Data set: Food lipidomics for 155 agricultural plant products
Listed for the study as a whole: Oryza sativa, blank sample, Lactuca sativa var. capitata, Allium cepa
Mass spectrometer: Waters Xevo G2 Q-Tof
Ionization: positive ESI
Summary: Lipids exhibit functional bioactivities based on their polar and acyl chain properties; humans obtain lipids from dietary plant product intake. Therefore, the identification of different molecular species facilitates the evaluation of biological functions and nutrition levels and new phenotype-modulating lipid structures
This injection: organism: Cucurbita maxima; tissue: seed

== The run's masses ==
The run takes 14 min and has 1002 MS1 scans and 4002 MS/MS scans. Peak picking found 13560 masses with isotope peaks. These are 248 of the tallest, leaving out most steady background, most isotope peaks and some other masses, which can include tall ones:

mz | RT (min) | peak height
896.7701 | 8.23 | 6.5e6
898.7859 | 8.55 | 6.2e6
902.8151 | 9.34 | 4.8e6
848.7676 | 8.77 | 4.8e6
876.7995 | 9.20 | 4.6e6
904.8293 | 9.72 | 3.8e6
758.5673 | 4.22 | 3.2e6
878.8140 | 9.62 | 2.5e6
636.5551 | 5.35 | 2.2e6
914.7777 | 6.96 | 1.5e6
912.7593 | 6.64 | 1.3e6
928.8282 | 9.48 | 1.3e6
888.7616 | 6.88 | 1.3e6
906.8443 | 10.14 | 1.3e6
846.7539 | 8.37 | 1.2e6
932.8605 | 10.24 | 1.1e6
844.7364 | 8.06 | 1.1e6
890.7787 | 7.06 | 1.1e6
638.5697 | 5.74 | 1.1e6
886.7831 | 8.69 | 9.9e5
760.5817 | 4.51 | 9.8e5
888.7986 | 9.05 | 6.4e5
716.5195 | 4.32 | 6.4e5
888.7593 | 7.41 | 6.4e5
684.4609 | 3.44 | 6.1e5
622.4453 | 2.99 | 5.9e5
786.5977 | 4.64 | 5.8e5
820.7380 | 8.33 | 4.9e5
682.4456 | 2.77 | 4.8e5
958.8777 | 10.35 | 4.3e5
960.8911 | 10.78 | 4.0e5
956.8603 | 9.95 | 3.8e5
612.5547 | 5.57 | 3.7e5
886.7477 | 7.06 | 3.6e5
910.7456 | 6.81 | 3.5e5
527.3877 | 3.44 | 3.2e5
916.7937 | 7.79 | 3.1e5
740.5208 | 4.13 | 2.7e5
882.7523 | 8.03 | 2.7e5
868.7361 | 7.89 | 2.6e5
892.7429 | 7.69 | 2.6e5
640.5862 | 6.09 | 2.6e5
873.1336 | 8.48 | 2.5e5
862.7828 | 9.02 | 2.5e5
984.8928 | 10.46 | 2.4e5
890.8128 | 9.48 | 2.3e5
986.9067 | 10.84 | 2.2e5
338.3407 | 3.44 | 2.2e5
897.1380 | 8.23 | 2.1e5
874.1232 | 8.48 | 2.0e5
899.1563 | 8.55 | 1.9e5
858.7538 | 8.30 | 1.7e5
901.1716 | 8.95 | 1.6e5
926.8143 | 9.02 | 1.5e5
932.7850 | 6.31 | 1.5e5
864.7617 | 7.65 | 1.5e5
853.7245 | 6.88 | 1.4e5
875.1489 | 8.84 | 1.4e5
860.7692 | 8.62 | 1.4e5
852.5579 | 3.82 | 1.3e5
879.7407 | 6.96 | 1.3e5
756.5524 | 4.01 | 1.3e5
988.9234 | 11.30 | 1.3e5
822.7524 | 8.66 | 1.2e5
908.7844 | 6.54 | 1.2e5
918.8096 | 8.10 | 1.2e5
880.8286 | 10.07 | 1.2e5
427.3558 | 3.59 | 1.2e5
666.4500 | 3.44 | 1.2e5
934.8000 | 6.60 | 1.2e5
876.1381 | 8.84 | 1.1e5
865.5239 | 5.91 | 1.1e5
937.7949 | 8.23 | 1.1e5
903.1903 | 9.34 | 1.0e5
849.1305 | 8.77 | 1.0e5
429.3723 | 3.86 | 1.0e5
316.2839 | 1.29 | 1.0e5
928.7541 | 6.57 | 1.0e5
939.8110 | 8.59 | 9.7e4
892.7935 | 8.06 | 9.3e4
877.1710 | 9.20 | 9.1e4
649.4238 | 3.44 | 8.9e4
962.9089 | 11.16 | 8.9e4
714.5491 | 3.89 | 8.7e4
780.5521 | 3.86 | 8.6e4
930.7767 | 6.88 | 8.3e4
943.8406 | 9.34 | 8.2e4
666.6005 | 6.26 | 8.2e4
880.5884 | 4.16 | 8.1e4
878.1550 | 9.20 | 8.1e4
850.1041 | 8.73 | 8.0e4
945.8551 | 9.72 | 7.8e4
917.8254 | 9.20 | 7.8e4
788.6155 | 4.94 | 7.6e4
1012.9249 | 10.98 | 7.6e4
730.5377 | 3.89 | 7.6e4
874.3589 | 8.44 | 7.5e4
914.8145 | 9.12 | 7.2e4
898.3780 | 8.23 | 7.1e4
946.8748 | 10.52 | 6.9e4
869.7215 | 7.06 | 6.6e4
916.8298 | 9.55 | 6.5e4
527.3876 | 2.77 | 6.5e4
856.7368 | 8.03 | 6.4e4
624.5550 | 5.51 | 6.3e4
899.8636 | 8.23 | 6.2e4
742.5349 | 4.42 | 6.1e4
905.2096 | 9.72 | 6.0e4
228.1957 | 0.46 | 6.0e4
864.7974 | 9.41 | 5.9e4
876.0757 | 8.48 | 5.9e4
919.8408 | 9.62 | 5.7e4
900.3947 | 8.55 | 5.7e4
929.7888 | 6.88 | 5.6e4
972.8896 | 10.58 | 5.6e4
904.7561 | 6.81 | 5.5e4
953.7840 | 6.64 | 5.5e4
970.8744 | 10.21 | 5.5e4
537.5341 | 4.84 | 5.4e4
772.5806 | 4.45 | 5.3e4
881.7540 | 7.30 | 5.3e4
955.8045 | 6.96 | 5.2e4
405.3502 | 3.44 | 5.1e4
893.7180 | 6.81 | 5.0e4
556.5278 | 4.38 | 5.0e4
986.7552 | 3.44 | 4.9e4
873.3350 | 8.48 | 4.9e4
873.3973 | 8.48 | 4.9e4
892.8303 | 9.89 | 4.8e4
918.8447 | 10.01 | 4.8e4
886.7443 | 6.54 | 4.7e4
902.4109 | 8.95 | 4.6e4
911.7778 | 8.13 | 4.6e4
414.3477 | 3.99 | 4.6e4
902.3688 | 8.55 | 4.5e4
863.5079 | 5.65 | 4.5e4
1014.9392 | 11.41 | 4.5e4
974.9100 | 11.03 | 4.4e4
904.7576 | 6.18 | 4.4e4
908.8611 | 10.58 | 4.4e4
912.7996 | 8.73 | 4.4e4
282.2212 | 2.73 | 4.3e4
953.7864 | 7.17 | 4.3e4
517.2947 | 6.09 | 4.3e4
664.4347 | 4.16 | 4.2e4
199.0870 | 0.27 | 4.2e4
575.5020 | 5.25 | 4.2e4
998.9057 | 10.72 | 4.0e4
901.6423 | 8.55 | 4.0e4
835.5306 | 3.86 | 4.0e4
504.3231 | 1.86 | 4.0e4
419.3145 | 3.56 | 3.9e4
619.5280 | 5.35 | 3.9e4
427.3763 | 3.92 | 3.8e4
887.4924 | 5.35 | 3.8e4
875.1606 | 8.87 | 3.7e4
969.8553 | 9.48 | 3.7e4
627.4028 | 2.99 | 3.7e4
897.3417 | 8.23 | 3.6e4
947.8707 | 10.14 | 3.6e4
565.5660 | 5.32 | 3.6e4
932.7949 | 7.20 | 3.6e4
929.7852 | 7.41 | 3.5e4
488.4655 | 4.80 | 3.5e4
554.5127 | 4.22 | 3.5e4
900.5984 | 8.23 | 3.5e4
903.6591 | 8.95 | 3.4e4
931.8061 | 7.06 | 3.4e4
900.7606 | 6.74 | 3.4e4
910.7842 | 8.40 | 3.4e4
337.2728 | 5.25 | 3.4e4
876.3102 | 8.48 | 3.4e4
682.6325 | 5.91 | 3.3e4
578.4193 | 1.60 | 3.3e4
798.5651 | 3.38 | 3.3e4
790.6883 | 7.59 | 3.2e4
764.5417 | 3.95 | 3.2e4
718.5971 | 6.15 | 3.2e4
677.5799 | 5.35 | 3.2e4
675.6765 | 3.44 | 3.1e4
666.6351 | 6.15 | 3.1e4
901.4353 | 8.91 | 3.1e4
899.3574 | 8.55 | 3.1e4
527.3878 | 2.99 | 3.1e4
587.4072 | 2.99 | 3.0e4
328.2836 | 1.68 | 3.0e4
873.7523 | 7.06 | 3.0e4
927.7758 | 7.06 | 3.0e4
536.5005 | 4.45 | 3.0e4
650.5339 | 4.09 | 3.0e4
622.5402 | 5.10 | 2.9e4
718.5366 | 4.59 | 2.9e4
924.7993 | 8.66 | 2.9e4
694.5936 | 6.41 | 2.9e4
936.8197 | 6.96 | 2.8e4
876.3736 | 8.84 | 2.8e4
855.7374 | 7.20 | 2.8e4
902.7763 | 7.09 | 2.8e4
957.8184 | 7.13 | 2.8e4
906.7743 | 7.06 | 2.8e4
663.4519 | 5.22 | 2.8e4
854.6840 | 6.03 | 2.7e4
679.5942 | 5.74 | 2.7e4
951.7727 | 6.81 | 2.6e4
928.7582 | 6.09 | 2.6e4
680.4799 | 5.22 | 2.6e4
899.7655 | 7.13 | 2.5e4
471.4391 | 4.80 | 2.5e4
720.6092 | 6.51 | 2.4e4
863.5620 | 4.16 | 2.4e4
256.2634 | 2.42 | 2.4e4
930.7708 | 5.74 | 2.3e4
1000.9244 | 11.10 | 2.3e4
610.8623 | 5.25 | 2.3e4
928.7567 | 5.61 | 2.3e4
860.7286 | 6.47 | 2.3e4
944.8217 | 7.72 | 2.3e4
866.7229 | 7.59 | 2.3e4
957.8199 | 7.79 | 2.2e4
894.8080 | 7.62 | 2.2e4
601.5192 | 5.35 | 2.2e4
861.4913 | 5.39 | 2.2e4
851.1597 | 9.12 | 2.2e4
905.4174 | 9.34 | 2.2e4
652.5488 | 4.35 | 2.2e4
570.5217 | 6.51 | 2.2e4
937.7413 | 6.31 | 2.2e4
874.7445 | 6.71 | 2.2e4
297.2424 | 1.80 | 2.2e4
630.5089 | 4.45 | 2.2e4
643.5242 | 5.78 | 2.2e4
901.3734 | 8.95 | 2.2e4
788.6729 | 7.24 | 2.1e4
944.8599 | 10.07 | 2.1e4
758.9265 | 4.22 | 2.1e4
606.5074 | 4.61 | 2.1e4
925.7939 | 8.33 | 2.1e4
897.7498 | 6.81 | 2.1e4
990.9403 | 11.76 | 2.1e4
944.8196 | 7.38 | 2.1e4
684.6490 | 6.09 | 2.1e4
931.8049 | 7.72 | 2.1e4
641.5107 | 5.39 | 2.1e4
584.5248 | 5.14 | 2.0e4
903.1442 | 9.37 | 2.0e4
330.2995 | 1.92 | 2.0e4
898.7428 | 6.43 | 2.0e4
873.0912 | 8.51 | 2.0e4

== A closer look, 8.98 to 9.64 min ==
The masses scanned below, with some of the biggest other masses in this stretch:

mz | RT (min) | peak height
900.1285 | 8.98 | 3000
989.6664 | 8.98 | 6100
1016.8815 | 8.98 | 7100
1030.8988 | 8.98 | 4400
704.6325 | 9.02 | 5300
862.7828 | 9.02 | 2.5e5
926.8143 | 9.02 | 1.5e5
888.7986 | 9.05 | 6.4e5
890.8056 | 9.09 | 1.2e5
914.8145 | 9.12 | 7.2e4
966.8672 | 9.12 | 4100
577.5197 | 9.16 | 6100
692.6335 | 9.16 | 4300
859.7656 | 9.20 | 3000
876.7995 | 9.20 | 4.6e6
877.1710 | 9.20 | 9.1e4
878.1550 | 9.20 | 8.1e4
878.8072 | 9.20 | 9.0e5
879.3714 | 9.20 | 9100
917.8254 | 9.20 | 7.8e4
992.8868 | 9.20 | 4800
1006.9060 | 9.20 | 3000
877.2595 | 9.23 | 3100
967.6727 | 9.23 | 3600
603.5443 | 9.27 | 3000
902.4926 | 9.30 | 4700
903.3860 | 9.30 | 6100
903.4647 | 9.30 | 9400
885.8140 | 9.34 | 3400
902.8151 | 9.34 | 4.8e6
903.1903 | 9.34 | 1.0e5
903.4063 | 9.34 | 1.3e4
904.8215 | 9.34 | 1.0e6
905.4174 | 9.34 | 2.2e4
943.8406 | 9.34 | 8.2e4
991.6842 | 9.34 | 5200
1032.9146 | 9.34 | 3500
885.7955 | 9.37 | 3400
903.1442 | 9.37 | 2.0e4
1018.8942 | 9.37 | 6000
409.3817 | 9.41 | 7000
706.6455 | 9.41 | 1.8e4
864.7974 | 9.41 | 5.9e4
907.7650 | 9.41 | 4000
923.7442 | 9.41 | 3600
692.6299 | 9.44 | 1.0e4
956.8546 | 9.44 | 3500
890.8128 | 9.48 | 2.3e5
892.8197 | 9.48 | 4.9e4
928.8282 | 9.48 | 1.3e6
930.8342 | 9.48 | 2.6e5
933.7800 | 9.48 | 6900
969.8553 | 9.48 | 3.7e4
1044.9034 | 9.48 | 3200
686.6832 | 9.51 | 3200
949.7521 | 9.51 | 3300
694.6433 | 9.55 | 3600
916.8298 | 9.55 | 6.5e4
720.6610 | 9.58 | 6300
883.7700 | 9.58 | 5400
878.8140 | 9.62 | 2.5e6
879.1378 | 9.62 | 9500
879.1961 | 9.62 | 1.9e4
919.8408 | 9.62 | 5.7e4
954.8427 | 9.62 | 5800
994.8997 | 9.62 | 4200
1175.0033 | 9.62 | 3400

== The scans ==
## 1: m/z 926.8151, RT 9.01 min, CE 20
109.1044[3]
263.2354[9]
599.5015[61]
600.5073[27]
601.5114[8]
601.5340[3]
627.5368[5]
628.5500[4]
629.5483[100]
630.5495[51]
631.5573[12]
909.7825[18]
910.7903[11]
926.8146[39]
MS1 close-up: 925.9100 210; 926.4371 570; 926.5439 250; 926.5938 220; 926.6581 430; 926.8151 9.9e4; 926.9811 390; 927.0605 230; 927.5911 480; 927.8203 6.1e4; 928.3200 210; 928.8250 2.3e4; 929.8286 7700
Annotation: The ion is C59H108NO6+. Likely class: Glycerolipids.
Fragment ions:
  926.8146 = C59H108NO6+ (precursor)
  910.7903 = C58H104NO6+ (CH4 lost)
  631.5573 = C40H73NO4+•
  630.5495 = C40H72NO4+
  629.5483 = C41H73O4+
  627.5368 = C41H71O4+
  599.5015 = C39H67O4+
  263.2354 = C18H31O+

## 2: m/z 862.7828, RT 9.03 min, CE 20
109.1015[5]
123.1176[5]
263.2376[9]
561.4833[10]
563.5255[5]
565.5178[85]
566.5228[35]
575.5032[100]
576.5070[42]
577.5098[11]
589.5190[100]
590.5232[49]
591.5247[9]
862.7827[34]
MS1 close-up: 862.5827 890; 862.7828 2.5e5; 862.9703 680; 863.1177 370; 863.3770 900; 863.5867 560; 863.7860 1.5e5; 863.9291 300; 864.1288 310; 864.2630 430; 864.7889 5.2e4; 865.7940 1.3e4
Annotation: triacylglycerol; TG 51:2; C54H100O6; [M+NH4]+.
Fragment ions:
  862.7827 = C54H104NO6+ (precursor)
  589.5190 = C38H69O4+
  575.5032 = C37H67O4+
  565.5178 = C36H69O4+
  263.2376 = C18H31O+
  123.1176 = C9H15+
  109.1015 = C8H13+

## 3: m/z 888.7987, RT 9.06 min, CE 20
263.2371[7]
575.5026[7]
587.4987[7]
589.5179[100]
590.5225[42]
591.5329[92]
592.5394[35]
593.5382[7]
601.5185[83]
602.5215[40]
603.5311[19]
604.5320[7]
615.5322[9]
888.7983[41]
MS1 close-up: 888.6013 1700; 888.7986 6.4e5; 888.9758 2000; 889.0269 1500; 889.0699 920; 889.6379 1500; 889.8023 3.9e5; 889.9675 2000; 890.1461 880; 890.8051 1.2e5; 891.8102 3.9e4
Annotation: Level 3: TG 53:3 | C56H102O6 | [M+NH4]+.
Fragment ions:
  888.7983 = C56H106NO6+ (precursor)
  615.5322 = C40H71O4+
  603.5311 = C39H71O4+
  601.5185 = C39H69O4+
  591.5329 = C38H71O4+
  589.5179 = C38H69O4+
  575.5026 = C37H67O4+
  263.2371 = C18H31O+

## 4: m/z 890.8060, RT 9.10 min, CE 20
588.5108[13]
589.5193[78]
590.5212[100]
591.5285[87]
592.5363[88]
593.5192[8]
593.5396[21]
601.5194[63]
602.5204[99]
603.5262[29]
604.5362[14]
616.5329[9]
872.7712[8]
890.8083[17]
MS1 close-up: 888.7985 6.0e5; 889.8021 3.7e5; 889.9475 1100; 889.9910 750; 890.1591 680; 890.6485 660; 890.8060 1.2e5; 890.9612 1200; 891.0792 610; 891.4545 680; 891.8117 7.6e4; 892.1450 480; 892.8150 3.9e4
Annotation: The ion is C56H106NO6+. The selected precursor is its M+2 isotope peak.

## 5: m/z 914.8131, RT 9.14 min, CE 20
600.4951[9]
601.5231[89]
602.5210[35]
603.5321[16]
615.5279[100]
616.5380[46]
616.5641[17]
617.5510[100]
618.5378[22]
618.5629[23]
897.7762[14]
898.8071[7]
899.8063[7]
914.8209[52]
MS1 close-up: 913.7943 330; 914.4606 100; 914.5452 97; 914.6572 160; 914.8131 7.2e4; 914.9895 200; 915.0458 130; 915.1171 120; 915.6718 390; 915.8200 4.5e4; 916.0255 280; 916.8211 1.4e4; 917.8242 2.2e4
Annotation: The ion is C58H108NO6+. Likely class: Glycerolipids.
Fragment ions:
  914.8209 = C58H108NO6+ (precursor)
  618.5629 = C36H76NO6+
  617.5510 = C40H73O4+
  616.5641 = C40H74NO3+
  616.5380 = C40H72O4+•
  603.5321 = C39H71O4+
  601.5231 = C39H69O4+
  600.4951 = C38H66NO4+

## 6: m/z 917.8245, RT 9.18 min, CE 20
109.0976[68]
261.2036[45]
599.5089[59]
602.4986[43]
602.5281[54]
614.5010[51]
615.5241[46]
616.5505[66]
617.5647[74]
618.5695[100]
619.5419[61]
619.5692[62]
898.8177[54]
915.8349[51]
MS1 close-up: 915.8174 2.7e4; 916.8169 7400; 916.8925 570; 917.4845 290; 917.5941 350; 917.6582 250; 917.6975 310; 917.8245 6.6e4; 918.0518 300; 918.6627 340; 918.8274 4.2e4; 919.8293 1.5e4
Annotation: The ion is C57H109N2O6+. Another ion of the same compound would help confirm this.
Fragment ions:
  619.5692 = C40H75O4+
  619.5419 = C38H71N2O4+
  617.5647 = C39H73N2O3+
  616.5505 = C36H74NO6+
  615.5241 = C39H69NO4+•
  602.5281 = C39H70O4+•
  602.4986 = C37H66N2O4+•

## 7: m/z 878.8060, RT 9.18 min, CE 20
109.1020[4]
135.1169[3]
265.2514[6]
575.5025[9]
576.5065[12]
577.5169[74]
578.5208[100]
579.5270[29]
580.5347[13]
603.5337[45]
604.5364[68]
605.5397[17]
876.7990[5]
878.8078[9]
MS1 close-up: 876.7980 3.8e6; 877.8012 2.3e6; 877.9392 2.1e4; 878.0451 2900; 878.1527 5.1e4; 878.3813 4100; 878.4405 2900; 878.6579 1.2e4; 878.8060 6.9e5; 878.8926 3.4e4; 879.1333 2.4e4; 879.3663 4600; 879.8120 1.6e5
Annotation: The ion is C55H106NO6+. The selected precursor is its M+2 isotope peak.

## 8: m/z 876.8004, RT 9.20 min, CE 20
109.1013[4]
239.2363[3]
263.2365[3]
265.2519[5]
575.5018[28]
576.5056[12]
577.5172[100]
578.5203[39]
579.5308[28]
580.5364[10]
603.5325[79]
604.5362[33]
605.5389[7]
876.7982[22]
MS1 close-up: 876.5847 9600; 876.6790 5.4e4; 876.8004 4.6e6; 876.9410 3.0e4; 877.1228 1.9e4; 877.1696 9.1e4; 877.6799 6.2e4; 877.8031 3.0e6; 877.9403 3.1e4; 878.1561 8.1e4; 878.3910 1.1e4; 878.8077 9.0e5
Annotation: [M+NH4]+ of TG 52:2, C55H102O6 (rule-based lipid annotation).
Fragment ions:
  876.7982 = C55H106NO6+ (precursor)
  603.5325 = C39H71O4+
  579.5308 = C37H71O4+
  577.5172 = C37H69O4+
  575.5018 = C37H67O4+
  265.2519 = C18H33O+

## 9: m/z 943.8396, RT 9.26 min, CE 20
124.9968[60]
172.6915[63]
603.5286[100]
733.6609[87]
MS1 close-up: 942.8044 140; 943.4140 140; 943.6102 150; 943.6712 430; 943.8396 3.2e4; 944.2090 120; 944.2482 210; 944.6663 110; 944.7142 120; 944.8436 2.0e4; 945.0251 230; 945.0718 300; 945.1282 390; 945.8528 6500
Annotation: The ion is C59H111N2O6+. Another ion of the same compound would help confirm this.
Fragment ions:
  733.6609 = C46H87NO5+•
  603.5286 = C34H71N2O6+

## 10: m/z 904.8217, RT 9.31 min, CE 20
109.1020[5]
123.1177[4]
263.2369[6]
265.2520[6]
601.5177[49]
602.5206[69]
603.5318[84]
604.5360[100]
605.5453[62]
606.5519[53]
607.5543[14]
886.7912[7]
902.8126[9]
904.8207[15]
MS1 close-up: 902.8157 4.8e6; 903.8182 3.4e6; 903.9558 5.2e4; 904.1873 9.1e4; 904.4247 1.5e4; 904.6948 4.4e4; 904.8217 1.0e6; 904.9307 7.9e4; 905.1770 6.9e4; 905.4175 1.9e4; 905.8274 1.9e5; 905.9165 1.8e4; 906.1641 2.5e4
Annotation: The ion is C57H108NO6+. The selected precursor is its M+2 isotope peak.

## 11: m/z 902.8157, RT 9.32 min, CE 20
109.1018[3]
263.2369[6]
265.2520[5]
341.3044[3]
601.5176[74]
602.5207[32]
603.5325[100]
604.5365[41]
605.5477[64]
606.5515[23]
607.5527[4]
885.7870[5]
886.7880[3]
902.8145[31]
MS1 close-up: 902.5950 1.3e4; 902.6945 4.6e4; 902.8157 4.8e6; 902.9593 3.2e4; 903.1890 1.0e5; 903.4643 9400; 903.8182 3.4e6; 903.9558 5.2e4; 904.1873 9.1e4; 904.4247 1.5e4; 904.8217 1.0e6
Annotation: Level 3: TG 54:3 | C57H104O6 | [M+NH4]+.
Fragment ions:
  902.8145 = C57H108NO6+ (precursor)
  885.7870 = C57H105O6+ (NH3 lost)
  605.5477 = C39H73O4+
  603.5325 = C39H71O4+
  601.5176 = C39H69O4+
  265.2520 = C18H33O+
  263.2369 = C18H31O+

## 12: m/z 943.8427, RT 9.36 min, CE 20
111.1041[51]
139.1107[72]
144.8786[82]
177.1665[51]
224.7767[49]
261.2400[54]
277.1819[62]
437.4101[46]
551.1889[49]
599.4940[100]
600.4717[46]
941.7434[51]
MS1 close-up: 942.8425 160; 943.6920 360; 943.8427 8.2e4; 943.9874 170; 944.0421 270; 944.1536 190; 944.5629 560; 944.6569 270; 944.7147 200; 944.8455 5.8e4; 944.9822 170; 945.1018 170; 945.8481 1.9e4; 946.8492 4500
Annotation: The ion is C59H111N2O6+. Another ion of the same compound would help confirm this.
Fragment ions:
  600.4717 = C38H64O5+•
  599.4940 = C38H65NO4+•
  437.4101 = C27H53N2O2+
  139.1107 = C9H15O+

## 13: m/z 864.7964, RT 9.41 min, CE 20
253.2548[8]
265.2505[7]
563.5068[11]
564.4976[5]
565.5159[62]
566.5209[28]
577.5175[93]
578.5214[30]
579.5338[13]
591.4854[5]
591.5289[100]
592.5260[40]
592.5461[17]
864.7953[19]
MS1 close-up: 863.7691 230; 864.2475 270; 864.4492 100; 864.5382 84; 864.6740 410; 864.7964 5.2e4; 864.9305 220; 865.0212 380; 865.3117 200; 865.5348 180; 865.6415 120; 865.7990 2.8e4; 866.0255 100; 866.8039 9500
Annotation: The ion is C54H106NO6+. Likely class: Glycerolipids.
Fragment ions:
  864.7953 = C54H106NO6+ (precursor)
  592.5260 = C37H70NO4+
  579.5338 = C37H71O4+
  577.5175 = C37H69O4+
  565.5159 = C36H69O4+
  564.4976 = C35H66NO4+
  563.5068 = C36H67O4+

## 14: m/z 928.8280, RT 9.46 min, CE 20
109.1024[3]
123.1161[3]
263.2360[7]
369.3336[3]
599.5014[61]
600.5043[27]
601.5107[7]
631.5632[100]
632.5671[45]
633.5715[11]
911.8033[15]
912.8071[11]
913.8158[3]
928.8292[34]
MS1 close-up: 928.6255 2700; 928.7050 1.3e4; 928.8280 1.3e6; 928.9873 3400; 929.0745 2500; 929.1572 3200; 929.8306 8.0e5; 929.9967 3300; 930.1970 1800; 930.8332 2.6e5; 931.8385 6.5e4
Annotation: Lipid: TG 56:4 (C59H106O6, [M+NH4]+).
Fragment ions:
  928.8292 = C59H110NO6+ (precursor)
  912.8071 = C58H106NO6+ (CH4 lost)
  911.8033 = C59H107O6+ (NH3 lost)
  631.5632 = C41H75O4+
  599.5014 = C39H67O4+
  263.2360 = C18H31O+

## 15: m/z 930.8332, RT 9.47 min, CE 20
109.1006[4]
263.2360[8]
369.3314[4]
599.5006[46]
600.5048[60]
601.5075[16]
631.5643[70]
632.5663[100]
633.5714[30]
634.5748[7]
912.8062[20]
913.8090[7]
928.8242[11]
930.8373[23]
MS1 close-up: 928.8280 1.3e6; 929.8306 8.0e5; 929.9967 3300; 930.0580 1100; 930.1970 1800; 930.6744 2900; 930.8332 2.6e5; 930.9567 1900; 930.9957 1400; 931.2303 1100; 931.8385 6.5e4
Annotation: The ion is C59H110NO6+. The selected precursor is its M+2 isotope peak.

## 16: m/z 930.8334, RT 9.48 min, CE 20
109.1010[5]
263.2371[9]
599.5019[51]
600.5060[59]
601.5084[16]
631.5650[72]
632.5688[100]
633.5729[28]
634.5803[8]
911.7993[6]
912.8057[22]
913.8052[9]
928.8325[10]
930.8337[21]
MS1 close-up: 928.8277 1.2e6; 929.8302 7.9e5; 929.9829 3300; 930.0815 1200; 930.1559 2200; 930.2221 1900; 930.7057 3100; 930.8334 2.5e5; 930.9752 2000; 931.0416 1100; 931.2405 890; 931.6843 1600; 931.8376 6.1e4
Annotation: The ion is C59H110NO6+. The selected precursor is its M+2 isotope peak.

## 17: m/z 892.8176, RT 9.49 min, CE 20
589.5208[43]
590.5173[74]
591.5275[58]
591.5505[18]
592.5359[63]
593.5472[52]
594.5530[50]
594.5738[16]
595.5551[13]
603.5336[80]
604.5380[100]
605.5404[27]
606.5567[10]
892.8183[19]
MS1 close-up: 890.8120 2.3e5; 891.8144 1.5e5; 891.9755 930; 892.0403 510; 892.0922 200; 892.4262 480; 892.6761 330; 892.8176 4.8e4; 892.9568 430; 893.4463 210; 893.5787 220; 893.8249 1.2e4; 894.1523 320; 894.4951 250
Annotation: The ion is C56H108NO6+. Likely class: Glycerolipids. The selected precursor is its M+2 isotope peak.

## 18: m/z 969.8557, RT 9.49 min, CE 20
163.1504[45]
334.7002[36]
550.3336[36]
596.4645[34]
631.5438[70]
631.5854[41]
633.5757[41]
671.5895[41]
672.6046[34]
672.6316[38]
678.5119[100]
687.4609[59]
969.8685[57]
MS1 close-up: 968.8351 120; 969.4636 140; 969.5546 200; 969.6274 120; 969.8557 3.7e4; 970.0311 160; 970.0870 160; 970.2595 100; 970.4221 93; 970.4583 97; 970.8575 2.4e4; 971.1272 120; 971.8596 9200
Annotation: The ion is C61H113N2O6+. Another ion of the same compound would help confirm this.

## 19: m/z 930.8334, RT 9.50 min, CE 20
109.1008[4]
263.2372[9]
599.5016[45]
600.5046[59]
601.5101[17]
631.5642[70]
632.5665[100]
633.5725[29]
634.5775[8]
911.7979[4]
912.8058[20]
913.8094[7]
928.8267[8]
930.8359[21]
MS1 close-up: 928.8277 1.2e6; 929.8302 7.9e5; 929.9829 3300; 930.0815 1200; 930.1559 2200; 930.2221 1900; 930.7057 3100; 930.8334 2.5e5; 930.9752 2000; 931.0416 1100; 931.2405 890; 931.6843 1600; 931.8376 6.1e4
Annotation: The ion is C59H110NO6+. The selected precursor is its M+2 isotope peak.

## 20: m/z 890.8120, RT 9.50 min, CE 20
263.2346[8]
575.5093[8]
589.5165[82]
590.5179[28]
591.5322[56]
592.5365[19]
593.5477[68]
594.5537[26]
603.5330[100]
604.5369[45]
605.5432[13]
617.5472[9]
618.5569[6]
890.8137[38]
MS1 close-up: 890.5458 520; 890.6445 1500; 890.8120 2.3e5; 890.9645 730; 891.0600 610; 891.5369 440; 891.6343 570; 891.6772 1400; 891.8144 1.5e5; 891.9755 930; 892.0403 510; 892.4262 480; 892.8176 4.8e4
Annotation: The ion is C56H108NO6+. Likely class: Glycerolipids.
Fragment ions:
  890.8137 = C56H108NO6+ (precursor)
  617.5472 = C40H73O4+
  603.5330 = C39H71O4+
  593.5477 = C38H73O4+
  591.5322 = C38H71O4+
  589.5165 = C38H69O4+

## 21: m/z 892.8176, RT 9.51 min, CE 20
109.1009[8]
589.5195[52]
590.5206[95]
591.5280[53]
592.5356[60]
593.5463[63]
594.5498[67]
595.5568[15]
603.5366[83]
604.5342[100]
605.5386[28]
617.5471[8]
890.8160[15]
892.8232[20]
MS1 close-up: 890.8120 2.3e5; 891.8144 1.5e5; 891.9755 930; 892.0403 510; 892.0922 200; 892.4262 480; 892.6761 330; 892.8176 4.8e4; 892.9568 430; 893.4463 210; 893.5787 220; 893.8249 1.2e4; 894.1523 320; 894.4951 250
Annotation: The ion is C56H108NO6+. Likely class: Glycerolipids. The selected precursor is its M+2 isotope peak.

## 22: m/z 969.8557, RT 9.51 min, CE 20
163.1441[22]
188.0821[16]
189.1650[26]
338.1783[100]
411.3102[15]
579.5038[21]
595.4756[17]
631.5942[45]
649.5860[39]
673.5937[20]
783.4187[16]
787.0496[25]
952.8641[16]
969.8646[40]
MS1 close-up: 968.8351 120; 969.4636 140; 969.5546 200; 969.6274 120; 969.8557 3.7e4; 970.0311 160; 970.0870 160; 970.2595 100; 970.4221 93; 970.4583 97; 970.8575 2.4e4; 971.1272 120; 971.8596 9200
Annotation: The ion is C61H113N2O6+. Another ion of the same compound would help confirm this.

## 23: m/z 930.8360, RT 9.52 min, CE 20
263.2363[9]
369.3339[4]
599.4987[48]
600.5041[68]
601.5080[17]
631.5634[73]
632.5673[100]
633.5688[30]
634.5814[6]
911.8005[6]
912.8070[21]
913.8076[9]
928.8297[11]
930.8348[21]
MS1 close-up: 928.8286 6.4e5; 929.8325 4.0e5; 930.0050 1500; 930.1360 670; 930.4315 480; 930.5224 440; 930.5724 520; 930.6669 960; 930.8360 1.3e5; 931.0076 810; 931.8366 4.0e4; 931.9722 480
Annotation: The ion is C59H110NO6+. The selected precursor is its M+2 isotope peak.

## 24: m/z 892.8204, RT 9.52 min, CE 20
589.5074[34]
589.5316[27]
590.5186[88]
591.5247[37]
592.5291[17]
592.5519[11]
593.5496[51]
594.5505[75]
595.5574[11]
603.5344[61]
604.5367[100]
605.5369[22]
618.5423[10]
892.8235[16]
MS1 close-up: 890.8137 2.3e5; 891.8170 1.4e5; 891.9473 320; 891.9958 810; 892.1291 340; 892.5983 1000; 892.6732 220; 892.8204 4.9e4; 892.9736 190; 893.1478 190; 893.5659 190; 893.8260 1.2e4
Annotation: The ion is C56H108NO6+. Likely class: Glycerolipids. The selected precursor is its M+2 isotope peak.

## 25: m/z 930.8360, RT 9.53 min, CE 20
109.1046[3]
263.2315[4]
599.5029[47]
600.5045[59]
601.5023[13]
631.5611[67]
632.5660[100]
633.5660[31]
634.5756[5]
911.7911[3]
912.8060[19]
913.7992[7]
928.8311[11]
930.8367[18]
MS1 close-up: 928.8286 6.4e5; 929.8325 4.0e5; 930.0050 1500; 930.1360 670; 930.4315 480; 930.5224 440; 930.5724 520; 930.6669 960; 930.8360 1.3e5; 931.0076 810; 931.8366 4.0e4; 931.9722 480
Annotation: The ion is C59H110NO6+. Likely class: Glycerolipids. The selected precursor is its M+2 isotope peak.

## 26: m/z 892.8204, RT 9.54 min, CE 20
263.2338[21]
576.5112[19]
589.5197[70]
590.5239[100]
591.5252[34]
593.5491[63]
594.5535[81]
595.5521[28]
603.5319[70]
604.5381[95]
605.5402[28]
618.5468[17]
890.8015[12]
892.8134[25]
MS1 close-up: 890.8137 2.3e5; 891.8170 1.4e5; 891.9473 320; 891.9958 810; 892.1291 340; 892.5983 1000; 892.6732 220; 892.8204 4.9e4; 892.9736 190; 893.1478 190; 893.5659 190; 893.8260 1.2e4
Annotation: The ion is C56H108NO6+. Likely class: Glycerolipids. The selected precursor is its M+2 isotope peak.

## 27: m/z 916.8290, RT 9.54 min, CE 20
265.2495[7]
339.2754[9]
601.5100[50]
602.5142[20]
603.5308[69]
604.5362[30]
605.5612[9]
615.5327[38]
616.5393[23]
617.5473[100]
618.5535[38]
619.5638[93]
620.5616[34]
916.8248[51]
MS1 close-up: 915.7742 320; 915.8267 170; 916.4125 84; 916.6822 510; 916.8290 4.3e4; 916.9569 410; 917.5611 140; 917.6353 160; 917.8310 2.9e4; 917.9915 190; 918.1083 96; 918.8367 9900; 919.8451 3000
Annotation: Formula only (level 4): ion C58H110NO6+; adduct uncertain.
Fragment ions:
  916.8248 = C58H110NO6+ (precursor)
  620.5616 = C39H74NO4+
  619.5638 = C40H75O4+
  617.5473 = C40H73O4+
  616.5393 = C40H72O4+•
  615.5327 = C40H71O4+
  603.5308 = C39H71O4+
  601.5100 = C38H67NO4+•

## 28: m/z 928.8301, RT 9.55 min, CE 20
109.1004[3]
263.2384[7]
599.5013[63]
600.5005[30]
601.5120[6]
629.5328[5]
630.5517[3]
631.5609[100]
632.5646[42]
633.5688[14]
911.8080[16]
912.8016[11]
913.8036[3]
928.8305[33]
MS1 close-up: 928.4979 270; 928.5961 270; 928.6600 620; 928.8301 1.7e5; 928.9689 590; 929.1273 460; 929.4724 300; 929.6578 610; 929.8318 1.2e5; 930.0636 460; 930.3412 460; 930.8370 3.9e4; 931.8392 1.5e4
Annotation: The ion is C59H110NO6+. Likely class: Glycerolipids.
Fragment ions:
  928.8305 = C59H110NO6+ (precursor)
  912.8016 = C58H106NO6+ (CH4 lost)
  911.8080 = C59H107O6+ (NH3 lost)
  600.5005 = C38H66NO4+
  599.5013 = C39H67O4+
  263.2384 = C18H31O+

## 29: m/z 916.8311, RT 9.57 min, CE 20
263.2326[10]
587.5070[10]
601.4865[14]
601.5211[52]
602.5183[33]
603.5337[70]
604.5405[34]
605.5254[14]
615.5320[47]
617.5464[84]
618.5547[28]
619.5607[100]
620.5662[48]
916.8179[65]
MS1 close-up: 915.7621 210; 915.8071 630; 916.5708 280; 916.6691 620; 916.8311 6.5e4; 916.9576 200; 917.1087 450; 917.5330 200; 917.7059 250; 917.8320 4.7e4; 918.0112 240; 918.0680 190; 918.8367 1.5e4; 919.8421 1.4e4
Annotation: The ion is C58H110NO6+. Likely class: Glycerolipids.
Fragment ions:
  618.5547 = C40H74O4+•
  617.5464 = C40H73O4+
  615.5320 = C40H71O4+
  604.5405 = C39H72O4+•
  603.5337 = C39H71O4+
  602.5183 = C38H68NO4+
  601.5211 = C39H69O4+
  587.5070 = C38H67O4+

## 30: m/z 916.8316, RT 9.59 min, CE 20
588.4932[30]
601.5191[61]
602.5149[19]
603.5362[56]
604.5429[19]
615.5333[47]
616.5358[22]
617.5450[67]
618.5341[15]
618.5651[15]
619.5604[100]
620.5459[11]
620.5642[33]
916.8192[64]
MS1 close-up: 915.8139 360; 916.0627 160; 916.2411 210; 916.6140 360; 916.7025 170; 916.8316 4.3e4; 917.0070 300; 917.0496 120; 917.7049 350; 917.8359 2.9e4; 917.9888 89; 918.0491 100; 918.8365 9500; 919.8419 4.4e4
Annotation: The ion is C58H110NO6+.

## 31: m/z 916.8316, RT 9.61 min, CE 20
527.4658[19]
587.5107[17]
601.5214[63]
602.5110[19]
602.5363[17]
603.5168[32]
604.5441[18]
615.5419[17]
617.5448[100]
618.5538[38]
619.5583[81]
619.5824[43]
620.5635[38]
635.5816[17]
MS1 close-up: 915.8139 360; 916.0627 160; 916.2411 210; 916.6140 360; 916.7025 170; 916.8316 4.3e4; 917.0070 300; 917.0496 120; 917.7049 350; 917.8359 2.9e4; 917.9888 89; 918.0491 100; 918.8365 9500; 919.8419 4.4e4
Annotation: The ion is C58H110NO6+. Likely class: Glycerolipids.
Fragment ions:
  619.5583 = C39H73NO4+•
  618.5538 = C40H74O4+•
  604.5441 = C39H72O4+•
  602.5363 = C35H72NO6+
  602.5110 = C38H68NO4+
  601.5214 = C39H69O4+
  527.4658 = C32H63O5+

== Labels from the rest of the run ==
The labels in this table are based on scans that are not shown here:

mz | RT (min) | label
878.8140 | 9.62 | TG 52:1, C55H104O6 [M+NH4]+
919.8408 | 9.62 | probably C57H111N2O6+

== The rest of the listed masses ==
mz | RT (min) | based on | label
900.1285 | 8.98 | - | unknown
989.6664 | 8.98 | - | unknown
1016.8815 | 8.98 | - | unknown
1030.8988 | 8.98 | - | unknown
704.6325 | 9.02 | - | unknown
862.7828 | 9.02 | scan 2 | TG 51:2, C54H100O6 [M+NH4]+
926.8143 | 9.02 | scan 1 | C59H108NO6+
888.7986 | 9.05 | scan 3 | TG 53:3, C56H102O6 [M+NH4]+
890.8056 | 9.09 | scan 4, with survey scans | probably an isotope peak of 888.7986
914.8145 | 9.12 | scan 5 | C58H108NO6+
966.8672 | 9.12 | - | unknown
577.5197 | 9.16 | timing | probably an in-source fragment of the molecule that gives 876.7995 (TG 52:2)
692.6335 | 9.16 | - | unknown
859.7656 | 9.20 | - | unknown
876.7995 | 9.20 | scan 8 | TG 52:2, C55H102O6 [M+NH4]+
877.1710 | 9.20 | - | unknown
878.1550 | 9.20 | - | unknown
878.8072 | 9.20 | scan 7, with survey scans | probably an isotope peak of 876.7995
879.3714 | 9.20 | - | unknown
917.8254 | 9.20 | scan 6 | probably C57H109N2O6+
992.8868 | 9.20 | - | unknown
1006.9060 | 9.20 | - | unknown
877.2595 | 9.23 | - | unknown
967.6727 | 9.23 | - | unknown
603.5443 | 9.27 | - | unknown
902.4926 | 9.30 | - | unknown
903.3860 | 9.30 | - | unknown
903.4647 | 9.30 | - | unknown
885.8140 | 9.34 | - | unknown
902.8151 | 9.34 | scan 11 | TG 54:3, C57H104O6 [M+NH4]+
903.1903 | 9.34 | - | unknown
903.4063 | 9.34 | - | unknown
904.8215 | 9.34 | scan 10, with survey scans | probably an isotope peak of 902.8151
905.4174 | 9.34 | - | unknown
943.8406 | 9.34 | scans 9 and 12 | probably C59H111N2O6+
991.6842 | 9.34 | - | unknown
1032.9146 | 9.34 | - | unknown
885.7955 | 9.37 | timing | probably [M+H]+ of the molecule that gives 902.8151 (TG 54:3)
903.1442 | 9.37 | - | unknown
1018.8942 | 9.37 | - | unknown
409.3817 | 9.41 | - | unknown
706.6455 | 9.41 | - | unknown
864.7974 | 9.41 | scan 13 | C54H106NO6+
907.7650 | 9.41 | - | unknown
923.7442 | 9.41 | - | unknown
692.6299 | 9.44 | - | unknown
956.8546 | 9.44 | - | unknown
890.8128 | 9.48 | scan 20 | C56H108NO6+
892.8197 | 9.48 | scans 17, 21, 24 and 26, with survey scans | probably an isotope peak of 890.8128
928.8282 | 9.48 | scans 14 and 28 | TG 56:4, C59H106O6 [M+NH4]+
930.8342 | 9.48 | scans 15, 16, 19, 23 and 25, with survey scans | probably an isotope peak of 928.8282
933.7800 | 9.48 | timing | probably [M+Na]+ of the molecule that gives 928.8282 (TG 56:4)
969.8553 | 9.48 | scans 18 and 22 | probably C61H113N2O6+
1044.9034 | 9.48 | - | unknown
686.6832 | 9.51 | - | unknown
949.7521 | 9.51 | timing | probably [M+K]+ of the molecule that gives 928.8282 (TG 56:4)
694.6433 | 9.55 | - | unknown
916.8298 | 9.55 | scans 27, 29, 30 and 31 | C58H110NO6+
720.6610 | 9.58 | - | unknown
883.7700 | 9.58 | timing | probably [M+Na]+ of the molecule that gives 878.8140 (TG 52:1)
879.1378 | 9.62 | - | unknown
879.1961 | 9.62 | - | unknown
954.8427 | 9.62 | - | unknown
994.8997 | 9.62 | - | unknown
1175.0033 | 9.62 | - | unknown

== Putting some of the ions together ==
- At 9.20 min, 2 masses probably come from one molecule, TG 52:2 (C55H102O6): 876.7995 [M+NH4]+ and 577.5197 fragment.
- At 9.34 min, 2 masses probably come from one molecule, TG 54:3 (C57H104O6): 902.8151 [M+NH4]+ and 885.7955 [M+H]+.
- At 9.48 min, 3 masses probably come from one molecule, TG 56:4 (C59H106O6): 928.8282 [M+NH4]+, 933.7800 [M+Na]+ and 949.7521 [M+K]+.
- At 9.62 min, 2 masses probably come from one molecule, TG 52:1 (C55H104O6): 878.8140 [M+NH4]+ and 883.7700 [M+Na]+.